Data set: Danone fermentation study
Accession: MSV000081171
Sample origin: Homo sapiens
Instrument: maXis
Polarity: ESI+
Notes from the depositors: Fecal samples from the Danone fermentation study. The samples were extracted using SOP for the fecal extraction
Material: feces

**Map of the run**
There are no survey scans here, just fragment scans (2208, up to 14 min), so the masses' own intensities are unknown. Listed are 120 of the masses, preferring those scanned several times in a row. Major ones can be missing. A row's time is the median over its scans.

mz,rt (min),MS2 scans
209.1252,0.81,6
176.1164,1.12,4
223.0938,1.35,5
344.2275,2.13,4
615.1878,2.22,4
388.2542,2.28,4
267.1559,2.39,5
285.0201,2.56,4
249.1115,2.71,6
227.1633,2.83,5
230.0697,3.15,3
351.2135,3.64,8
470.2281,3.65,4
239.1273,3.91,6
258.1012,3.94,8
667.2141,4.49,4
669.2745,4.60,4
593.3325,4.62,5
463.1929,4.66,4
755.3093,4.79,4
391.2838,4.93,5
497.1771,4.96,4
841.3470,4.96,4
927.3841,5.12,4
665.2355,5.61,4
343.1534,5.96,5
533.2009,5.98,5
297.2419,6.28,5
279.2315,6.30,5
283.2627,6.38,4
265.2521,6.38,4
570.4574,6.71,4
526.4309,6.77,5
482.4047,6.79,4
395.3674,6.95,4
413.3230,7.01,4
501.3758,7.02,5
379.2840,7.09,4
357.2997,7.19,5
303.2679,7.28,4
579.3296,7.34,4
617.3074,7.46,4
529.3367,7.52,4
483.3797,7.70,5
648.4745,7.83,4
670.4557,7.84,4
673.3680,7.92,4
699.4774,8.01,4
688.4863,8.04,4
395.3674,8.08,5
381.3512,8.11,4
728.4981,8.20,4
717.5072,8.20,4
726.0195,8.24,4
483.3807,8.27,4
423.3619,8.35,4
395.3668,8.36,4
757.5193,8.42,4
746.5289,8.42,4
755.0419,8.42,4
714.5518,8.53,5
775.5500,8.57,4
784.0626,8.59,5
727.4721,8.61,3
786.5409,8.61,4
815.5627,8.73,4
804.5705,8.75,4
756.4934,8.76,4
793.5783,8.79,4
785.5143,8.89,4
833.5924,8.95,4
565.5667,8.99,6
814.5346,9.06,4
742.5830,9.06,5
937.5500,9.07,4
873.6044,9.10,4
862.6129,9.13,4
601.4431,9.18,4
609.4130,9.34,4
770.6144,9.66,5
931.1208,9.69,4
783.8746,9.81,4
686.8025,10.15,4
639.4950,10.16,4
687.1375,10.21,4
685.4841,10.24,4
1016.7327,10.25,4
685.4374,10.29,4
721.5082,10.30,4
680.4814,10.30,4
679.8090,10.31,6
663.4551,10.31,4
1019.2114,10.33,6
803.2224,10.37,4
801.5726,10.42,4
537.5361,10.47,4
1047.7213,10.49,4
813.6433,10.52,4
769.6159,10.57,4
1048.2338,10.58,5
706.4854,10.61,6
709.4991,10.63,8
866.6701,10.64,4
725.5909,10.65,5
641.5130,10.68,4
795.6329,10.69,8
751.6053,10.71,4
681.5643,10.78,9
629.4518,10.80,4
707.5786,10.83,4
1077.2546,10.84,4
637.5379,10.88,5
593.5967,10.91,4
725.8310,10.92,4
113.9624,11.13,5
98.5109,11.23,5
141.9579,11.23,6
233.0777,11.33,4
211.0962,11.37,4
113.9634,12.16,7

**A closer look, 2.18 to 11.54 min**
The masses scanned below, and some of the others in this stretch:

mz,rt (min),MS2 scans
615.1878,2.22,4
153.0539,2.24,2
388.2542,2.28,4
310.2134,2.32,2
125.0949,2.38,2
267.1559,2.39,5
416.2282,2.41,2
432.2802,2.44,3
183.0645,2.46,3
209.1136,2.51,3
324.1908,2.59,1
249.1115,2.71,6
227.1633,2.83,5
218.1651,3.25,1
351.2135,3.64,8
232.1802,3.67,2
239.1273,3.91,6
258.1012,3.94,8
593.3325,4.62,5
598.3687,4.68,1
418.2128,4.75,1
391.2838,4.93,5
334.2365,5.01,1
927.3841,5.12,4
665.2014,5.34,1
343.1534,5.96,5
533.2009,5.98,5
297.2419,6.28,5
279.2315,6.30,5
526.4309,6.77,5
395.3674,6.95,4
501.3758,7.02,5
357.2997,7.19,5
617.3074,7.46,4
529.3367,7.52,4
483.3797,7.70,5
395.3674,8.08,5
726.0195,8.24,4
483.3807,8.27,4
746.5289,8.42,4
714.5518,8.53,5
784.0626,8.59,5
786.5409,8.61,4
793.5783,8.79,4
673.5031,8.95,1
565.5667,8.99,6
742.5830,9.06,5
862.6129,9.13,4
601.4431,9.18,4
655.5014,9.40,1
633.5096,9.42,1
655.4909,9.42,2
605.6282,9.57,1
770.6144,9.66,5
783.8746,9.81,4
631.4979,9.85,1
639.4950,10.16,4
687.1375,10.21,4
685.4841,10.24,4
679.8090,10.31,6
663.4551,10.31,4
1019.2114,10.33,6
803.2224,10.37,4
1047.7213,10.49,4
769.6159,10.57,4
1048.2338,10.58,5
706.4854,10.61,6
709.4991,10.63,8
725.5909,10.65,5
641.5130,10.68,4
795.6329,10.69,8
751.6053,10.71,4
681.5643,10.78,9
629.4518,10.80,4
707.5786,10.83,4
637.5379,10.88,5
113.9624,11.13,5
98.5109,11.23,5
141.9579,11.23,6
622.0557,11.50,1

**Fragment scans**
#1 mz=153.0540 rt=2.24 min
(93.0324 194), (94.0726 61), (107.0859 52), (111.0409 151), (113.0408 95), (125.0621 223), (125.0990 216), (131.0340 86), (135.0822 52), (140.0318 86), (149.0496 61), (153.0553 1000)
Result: Ion formula probably C8H9O3+.

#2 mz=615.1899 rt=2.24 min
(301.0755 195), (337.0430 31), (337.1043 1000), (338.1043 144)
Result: No annotation.

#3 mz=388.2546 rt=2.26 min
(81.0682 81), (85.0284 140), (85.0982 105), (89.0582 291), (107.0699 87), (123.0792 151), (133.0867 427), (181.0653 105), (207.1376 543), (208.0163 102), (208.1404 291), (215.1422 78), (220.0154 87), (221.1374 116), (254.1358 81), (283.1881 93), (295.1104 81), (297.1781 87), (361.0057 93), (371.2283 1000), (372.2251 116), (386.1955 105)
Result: Ion formula probably C16H38NO9+. This scan alone may not settle the call.

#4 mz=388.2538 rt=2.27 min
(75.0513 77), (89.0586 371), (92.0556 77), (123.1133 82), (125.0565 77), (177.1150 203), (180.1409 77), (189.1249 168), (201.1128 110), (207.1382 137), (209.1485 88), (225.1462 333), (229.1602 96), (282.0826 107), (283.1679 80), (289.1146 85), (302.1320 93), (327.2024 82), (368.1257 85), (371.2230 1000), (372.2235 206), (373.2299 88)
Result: Ion formula probably C16H38NO9+. This scan alone may not settle the call.

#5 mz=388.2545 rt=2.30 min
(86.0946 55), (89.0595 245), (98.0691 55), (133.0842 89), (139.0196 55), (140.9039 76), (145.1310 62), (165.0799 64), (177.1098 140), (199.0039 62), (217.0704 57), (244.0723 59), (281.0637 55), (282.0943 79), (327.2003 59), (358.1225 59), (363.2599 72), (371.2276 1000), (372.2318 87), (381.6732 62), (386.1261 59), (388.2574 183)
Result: [M+NH4]+ of C16H34O9, probably Octaethylene glycol, OCCOCCOCCOCCOCCOCCOCCOCCO. This scan alone may not settle the call. Estimated probability 0.78.
Assigned peaks:
89.0595 = C4H9O2+
327.2003 = C14H31O8+ (C2H7NO lost)
371.2276 = C16H35O9+ (NH3 lost)
Chance of each structure for C16H34O9 [M+NH4]+:
Octaethylene glycol, OCCOCCOCCOCCOCCOCCOCCOCCO 0.78
something else 0.22

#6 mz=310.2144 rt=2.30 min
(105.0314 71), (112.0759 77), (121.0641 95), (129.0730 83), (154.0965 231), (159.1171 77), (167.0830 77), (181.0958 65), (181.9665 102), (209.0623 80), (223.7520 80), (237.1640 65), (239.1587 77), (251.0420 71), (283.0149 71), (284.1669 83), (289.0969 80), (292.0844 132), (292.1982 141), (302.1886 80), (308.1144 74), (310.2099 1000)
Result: By mass alone: 159.1171 C12H15+, 112.0759 C6H10NO+.

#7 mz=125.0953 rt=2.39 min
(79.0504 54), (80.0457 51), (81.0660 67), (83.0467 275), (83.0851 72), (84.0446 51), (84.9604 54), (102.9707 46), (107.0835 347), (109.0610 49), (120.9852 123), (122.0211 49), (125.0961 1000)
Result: Composition C8H13O+; not identified further. This scan alone may not settle the call.

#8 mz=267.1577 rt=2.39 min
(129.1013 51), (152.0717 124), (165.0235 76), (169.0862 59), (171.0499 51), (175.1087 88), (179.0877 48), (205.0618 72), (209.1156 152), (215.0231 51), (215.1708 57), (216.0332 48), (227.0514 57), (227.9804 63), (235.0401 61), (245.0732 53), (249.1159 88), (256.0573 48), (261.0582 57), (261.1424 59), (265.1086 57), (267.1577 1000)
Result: By mass alone: 169.0862 C9H13O3+.

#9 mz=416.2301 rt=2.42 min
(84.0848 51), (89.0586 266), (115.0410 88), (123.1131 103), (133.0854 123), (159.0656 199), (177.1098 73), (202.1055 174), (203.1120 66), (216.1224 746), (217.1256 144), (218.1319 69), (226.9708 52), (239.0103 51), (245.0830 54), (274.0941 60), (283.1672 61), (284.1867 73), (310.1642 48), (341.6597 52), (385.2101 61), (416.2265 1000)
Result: Ion formula probably C20H34NO8+. This scan alone may not settle the call. Estimated probability 0.72.
Assigned peaks:
89.0586 = C4H9O2+
115.0410 = C8H5N+•
133.0854 = C6H13O3+
202.1055 = C9H16NO4+
216.1224 = C10H18NO4+
283.1672 = C19H23O2+
310.1642 = C16H24NO5+ (C4H10O3 lost)
416.2265 = C20H34NO8+ precursor

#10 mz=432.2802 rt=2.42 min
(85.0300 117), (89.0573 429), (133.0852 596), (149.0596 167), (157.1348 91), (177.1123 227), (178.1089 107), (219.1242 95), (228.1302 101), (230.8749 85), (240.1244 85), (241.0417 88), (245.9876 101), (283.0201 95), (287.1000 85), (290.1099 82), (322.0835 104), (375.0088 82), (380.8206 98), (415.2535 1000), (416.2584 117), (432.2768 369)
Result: Ion formula probably C18H42NO10+. This ion alone may not settle the call. Estimated probability 0.86.
Assigned peaks:
133.0852 = C6H13O3+
149.0596 = C9H9O2+
177.1123 = C8H17O4+
415.2535 = C18H39O10+ (NH3 lost)
432.2768 = C18H42NO10+ precursor

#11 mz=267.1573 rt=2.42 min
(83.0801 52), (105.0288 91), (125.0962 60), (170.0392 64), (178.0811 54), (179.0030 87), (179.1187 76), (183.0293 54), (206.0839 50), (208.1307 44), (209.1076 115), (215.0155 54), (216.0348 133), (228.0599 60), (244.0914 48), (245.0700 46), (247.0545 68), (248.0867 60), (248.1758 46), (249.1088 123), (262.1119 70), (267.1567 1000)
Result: Ion formula probably C15H23O4+. This scan alone may not settle the call.

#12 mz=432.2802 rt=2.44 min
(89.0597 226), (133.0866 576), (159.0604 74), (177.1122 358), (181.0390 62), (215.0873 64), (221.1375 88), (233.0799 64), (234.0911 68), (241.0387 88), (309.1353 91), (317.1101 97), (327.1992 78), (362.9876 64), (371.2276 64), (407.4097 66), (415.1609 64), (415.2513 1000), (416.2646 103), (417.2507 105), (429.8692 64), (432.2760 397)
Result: Ion formula probably C18H42NO10+. Estimated probability 0.63.
Assigned peaks:
89.0597 = C4H9O2+
177.1122 = C8H17O4+
221.1375 = C10H21O5+
327.1992 = C14H31O8+ (C4H11NO2 lost)
371.2276 = C16H35O9+ (C2H7NO lost)
415.2513 = C18H39O10+ (NH3 lost)
432.2760 = C18H42NO10+ precursor

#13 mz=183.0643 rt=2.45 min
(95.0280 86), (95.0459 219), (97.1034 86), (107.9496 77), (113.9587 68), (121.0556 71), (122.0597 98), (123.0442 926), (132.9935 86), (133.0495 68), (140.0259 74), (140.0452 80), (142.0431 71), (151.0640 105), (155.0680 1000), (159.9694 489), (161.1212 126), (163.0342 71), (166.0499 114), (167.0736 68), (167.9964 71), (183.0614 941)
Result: Losses from the precursor: CO to 155.0680. By mass alone: 123.0442 C7H7O2+, 122.0597 C7H8NO+.

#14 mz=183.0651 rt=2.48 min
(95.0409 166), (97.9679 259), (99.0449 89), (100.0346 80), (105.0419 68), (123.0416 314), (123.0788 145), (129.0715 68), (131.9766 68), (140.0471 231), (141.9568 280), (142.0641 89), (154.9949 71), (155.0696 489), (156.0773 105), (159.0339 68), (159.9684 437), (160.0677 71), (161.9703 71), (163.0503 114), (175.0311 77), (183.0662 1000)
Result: Losses from the precursor: CO to 155.0696. By mass alone: 142.0641 C10H8N+.

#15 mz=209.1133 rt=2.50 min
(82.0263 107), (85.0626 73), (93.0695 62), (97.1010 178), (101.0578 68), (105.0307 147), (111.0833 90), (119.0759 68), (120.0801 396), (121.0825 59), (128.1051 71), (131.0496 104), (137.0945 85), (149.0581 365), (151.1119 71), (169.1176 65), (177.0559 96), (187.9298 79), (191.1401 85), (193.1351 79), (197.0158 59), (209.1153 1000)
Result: By mass alone: 97.1010 C7H13+.

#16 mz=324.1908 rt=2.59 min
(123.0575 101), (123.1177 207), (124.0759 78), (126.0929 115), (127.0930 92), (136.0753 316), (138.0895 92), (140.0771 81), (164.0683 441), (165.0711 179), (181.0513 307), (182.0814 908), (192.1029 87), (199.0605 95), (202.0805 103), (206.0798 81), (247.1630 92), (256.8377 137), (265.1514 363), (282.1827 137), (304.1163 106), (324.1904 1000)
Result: By mass alone: 136.0753 C8H10NO+, 124.0759 C7H10NO+. Commonly read as 136.0753 (tyrosine immonium), though other structures fit.

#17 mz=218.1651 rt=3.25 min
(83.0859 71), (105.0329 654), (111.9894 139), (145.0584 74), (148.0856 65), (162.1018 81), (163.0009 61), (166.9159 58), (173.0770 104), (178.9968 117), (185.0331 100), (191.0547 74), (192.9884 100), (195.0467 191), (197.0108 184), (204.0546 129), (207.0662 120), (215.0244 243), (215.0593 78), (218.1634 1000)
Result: Losses from the precursor: C4H8 to 162.1018. By mass alone: 162.1018 C9H12N3+, 148.0856 C8H10N3+, 83.0859 C6H11+.

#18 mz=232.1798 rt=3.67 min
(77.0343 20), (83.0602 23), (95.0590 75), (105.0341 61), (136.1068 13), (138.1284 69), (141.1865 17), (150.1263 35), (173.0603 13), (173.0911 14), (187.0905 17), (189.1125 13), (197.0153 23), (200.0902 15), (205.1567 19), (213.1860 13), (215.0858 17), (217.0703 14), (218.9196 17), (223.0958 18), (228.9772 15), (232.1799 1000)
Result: Ion formula probably C14H22N3+. This spectrum alone may not be enough to confirm it.

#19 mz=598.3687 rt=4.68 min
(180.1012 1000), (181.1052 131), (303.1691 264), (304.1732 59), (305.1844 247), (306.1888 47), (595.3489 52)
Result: Tentatively Stercobilinogen, CCC1C(=O)NC(Cc2[nH]c(Cc3[nH]c(CC4NC(=O)C(C)C4CC)c(C)c3CCC(=O)O)c(CCC(=O)O)c2C)C1C (C33H48N4O6, [M+H]+). What was isolated is the M+1 isotope of that ion. Estimated probability 0.65.

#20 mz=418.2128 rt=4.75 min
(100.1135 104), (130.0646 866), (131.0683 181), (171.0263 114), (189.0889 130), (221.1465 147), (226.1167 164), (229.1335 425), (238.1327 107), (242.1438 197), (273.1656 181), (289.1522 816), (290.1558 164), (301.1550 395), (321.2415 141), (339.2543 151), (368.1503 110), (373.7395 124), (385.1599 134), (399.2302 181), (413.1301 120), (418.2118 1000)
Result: Ion formula probably C25H28N3O3+.

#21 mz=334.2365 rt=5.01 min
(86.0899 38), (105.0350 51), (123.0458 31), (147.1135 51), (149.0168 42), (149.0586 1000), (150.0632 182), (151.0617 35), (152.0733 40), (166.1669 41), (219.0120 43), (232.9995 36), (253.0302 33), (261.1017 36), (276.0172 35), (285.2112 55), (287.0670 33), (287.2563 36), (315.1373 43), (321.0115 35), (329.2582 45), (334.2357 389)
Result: Ion formula probably C20H32NO3+. Estimated probability 0.59.
Assigned peaks:
149.0586 = C9H9O2+ (C11H23NO lost)
334.2357 = C20H32NO3+ precursor

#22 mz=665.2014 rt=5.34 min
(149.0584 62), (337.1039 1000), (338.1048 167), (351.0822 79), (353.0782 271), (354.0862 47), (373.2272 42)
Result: Formula candidates: C26H37N2O18+, score 0.16.

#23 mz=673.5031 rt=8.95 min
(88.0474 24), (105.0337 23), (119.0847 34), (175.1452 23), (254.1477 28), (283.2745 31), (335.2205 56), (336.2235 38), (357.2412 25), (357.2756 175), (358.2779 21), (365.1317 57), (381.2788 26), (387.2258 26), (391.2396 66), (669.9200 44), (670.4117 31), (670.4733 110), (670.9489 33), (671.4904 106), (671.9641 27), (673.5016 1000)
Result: By mass alone: 119.0847 C9H11+.

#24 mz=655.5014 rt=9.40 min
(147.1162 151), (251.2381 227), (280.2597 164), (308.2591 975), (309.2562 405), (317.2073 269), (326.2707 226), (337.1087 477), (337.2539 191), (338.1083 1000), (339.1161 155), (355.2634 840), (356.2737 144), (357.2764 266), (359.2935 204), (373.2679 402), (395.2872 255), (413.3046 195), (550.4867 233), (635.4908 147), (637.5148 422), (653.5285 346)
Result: Losses from the precursor: HF to 635.4908. By mass alone: 147.1162 C11H15+.

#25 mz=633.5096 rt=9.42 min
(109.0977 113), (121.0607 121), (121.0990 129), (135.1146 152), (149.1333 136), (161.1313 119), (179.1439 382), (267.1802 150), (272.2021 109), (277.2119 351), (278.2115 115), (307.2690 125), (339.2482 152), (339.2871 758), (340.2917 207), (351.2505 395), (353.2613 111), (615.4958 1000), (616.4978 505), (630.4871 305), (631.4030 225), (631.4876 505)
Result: Ion formula probably C39H69O6+.

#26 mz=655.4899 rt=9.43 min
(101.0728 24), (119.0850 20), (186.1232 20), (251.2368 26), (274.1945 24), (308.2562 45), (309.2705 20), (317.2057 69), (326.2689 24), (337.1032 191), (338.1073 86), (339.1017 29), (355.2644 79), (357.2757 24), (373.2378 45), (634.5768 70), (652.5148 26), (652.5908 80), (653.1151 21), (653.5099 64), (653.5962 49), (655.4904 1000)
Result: Composition C39H68NaO6+; not identified further. This ion alone may not settle the call.

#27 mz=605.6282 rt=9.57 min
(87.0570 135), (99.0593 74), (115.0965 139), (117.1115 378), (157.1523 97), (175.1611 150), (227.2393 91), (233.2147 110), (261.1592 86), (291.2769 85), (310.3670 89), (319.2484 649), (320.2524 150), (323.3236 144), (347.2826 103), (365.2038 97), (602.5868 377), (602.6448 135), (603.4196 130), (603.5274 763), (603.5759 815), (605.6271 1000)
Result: By mass alone: 115.0965 C4H11N4+.

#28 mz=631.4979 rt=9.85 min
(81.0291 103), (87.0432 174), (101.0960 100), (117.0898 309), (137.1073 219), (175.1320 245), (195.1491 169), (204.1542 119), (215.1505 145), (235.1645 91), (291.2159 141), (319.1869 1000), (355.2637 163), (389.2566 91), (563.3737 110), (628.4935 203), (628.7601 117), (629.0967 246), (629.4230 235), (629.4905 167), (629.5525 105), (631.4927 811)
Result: By mass alone: 137.1073 C8H13N2+, 101.0960 C6H13O+, 87.0432 C4H7O2+.

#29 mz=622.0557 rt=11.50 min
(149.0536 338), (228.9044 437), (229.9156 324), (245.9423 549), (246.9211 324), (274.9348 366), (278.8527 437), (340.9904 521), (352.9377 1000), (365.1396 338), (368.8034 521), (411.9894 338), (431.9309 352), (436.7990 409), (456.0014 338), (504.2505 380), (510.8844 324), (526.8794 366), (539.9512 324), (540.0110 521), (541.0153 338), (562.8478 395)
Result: Likely inorganic or metal-containing ion. Estimated probability 0.65.

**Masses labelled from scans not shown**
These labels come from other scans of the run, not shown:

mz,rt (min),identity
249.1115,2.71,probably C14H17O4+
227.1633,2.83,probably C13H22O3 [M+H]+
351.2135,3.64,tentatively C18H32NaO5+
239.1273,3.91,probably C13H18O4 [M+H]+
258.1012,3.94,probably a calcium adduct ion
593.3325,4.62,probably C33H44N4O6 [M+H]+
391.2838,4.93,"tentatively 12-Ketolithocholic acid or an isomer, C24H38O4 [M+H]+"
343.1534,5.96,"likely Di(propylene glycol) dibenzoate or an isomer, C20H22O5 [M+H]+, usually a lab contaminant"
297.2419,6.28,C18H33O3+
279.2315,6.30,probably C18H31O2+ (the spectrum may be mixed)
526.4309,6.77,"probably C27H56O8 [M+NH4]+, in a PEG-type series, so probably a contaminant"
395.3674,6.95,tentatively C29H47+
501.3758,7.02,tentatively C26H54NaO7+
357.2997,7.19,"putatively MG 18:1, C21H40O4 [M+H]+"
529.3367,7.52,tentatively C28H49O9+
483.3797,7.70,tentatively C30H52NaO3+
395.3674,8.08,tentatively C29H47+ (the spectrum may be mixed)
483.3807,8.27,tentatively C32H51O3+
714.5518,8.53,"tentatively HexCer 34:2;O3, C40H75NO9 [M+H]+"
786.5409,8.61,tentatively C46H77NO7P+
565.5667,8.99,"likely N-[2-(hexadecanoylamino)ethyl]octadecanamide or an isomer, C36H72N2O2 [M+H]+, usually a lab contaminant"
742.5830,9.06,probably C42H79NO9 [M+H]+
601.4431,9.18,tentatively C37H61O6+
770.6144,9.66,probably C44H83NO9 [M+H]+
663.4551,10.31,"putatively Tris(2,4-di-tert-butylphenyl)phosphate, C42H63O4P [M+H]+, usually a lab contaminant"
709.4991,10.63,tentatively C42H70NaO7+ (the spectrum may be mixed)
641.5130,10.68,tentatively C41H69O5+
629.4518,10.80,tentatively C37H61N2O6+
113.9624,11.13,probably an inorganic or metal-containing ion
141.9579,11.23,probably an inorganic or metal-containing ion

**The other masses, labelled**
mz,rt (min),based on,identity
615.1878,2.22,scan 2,unknown
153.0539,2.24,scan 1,tentatively C8H9O3+
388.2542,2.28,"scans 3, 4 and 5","likely Octaethylene glycol, C16H34O9 [M+NH4]+, usually a lab contaminant"
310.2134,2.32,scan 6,unknown
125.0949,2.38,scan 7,probably C8H13O+
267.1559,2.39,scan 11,tentatively C15H23O4+
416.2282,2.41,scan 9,tentatively C20H34NO8+
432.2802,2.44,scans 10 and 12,tentatively C18H42NO10+
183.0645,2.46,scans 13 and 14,unknown
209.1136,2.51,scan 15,unknown
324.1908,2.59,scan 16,unknown
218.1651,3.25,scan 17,unknown
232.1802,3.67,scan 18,tentatively C14H22N3+
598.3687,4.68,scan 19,perhaps an isotope peak of C33H49N4O6+
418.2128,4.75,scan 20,tentatively C25H28N3O3+
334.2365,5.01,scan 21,tentatively C20H32NO3+
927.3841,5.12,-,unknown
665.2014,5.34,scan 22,unknown
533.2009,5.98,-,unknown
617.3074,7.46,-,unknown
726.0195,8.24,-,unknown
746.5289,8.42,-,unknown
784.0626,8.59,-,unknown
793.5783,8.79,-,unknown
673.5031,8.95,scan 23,unknown
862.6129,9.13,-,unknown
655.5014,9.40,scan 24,unknown
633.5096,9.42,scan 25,tentatively C39H69O6+
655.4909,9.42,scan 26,probably C39H68NaO6+
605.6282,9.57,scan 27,unknown
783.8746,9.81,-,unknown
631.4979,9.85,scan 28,unknown
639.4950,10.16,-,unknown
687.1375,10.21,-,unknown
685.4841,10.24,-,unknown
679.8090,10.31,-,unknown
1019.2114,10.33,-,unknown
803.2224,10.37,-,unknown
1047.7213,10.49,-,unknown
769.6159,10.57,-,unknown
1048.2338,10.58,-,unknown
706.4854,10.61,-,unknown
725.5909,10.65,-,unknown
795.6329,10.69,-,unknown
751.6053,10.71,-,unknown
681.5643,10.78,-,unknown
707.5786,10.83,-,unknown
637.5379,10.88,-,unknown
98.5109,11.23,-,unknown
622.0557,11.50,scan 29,probably an inorganic or metal-containing ion